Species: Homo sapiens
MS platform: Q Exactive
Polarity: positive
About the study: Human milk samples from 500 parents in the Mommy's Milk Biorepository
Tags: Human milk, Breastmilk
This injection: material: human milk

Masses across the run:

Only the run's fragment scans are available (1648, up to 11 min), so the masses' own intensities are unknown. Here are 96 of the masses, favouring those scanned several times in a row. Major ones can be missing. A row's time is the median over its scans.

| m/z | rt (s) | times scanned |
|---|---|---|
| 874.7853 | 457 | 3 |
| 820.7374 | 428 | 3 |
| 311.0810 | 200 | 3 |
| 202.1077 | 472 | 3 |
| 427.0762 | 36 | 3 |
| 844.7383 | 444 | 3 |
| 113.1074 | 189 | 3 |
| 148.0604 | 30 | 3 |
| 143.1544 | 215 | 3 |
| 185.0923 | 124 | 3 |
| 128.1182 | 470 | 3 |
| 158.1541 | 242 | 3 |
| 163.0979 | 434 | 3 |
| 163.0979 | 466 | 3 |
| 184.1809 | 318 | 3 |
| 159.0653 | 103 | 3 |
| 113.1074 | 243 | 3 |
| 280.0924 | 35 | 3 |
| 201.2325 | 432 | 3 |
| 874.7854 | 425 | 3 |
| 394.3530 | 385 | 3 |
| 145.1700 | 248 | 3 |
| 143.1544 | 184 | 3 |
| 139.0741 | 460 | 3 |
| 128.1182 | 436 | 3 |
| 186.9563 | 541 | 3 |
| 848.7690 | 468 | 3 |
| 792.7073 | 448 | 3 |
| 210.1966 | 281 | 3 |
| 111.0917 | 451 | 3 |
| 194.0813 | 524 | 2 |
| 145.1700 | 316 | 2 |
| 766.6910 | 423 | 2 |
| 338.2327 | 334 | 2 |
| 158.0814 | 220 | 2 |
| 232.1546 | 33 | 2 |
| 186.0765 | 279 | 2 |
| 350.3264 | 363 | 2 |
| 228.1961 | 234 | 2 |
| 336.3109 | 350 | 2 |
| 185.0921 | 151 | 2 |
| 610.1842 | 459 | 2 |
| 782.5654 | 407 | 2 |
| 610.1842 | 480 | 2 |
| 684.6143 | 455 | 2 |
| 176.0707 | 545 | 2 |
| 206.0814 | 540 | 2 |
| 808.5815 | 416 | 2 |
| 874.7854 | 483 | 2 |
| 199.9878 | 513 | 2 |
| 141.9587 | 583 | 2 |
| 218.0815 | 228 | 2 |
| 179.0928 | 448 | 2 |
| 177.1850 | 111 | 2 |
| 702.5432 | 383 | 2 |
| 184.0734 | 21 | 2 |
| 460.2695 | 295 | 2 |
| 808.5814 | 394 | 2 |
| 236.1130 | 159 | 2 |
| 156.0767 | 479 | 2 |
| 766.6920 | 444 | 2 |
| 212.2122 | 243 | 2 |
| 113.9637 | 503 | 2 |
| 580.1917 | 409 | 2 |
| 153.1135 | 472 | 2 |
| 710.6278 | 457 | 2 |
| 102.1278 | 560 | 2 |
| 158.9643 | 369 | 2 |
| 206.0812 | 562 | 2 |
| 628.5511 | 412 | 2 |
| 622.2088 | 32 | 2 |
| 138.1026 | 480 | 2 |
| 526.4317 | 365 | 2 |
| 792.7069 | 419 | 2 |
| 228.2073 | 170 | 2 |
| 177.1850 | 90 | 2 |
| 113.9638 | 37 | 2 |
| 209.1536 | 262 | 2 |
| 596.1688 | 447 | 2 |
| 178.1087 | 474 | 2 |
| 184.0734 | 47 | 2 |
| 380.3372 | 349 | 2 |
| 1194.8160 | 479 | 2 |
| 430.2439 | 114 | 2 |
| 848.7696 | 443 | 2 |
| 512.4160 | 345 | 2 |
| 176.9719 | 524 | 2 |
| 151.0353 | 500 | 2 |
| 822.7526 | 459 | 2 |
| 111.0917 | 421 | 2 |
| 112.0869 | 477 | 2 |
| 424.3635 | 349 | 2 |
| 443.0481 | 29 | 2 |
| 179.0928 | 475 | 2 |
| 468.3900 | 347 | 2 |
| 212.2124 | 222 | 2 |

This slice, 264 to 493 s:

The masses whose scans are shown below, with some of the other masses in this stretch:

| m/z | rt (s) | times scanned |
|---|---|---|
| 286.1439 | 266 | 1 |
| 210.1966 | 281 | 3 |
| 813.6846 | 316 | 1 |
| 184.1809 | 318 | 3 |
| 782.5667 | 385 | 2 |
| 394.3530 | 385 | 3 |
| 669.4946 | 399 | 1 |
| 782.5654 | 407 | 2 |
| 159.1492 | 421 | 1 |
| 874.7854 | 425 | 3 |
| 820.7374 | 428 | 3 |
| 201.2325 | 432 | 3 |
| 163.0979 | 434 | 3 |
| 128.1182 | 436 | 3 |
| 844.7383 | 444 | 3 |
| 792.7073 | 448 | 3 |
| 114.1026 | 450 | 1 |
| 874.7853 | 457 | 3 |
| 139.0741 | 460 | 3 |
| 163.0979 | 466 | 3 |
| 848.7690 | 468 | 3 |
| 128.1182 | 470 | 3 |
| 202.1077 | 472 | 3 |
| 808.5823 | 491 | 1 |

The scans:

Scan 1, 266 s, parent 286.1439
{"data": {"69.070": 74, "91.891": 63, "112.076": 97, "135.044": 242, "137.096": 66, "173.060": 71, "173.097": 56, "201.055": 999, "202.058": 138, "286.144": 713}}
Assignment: Composition C17H20NO3+; not identified further.
Peaks: 286.144 C17H20NO3+ precursor; 201.055 C12H9O3+; 173.097 C12H13O+; 173.060 C11H9O2+; 137.096 C9H13O+; 135.044 C8H7O2+; 112.076 C6H10NO+; 69.070 C5H9+

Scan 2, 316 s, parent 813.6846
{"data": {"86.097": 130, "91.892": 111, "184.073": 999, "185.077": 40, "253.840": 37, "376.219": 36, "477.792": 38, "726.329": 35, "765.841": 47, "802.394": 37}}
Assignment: sphingomyelin; SM 42:2;O2; C47H93N2O6P; [M+H]+. Only the total of carbons and double bonds is known.
Peaks: 184.073 C5H15NO4P+; 86.097 C5H12N+

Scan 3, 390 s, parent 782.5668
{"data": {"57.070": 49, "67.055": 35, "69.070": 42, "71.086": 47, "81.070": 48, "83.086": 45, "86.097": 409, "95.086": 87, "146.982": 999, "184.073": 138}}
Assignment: [M+Na]+ of PC 34:1, C42H82NO8P.
Peaks: 146.982 C2H5NaO4P+; 95.086 C7H11+; 86.097 C5H12N+; 83.086 C6H11+; 81.070 C6H9+; 71.086 C5H11+; 69.070 C5H9+; 57.070 C4H9+

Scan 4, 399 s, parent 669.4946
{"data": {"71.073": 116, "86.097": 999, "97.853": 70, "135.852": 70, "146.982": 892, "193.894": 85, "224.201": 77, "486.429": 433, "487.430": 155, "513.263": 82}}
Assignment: C35H71N2NaO6P+; most likely C35H71N2O6P as [M+Na]+. No structure assigned.
Peaks: 486.429 C30H57NNaO2+; 224.201 C14H26NO+; 146.982 C2H5NaO4P+; 86.097 C5H12N+

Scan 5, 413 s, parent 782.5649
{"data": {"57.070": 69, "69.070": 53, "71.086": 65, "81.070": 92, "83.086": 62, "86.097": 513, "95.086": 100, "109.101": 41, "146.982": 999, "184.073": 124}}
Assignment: [M+Na]+ of PC 34:1, C42H82NO8P.
Peaks: 146.982 C2H5NaO4P+; 109.101 C8H13+; 95.086 C7H11+; 86.097 C5H12N+; 83.086 C6H11+; 81.070 C6H9+; 71.086 C5H11+; 69.070 C5H9+; 57.070 C4H9+

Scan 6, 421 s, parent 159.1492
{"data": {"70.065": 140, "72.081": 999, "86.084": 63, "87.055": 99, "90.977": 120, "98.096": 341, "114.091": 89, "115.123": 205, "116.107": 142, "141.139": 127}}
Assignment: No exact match. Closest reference: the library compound, CC(=O)CC(C)NCCCCN ([M+H]+ 173.1648), shifted by -14.0157 (-CH2). Ion C8H19N2O+, neutral C8H18N2O. The formula is firmer than the structure.
Peaks: 141.139 C8H17N2+; 115.123 C6H15N2+; 114.091 C6H12NO+; 98.096 C6H12N+; 72.081 C4H10N+; 70.065 C4H8N+

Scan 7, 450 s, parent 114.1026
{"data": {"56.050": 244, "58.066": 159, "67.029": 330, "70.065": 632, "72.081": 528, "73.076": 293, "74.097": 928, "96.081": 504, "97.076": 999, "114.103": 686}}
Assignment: Composition C5H12N3+; not identified further.
Peaks: 114.103 C5H12N3+ precursor; 97.076 C5H9N2+; 74.097 C4H12N+; 73.076 C3H9N2+; 72.081 C4H10N+; 70.065 C4H8N+; 58.066 C3H8N+; 56.050 C3H6N+

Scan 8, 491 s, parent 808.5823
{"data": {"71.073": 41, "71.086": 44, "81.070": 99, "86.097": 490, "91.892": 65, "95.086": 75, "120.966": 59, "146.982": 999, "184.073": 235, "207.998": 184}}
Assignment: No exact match. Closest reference: PC 34:1 ([M+Na]+ 782.5670), shifted by +26.0157 (+C2H2). Formula C44H84NO8P, [M+Na]+. The link is tentative.
Peaks: 146.982 C2H5NaO4P+; 95.086 C7H11+; 86.097 C5H12N+; 81.070 C6H9+; 71.086 C5H11+

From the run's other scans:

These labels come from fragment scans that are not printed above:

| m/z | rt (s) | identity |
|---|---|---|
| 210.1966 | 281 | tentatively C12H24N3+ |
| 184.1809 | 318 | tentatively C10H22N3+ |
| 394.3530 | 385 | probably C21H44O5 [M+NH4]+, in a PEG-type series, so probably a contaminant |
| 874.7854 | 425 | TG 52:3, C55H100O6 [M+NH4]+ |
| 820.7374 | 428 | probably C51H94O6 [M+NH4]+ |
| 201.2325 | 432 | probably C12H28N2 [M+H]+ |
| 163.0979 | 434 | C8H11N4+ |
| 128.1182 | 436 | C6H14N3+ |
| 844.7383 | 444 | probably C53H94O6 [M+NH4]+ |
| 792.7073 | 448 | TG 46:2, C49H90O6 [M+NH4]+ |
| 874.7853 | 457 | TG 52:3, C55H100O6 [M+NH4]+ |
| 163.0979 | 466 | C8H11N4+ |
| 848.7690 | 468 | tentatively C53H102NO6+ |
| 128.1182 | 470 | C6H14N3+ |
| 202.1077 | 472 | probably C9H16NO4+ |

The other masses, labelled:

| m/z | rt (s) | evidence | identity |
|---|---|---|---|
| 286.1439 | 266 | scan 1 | C17H20NO3+ |
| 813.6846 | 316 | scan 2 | SM 42:2;O2, C47H93N2O6P [M+H]+ |
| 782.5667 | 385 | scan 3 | PC 34:1, C42H82NO8P [M+Na]+ |
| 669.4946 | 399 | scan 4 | probably C35H71N2O6P [M+Na]+ |
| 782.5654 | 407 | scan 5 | PC 34:1, C42H82NO8P [M+Na]+ |
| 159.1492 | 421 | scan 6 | probably C8H18N2O [M+H]+ |
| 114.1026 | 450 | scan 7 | C5H12N3+ |
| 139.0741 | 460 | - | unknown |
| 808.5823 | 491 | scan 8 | probably C44H84NO8P [M+Na]+ |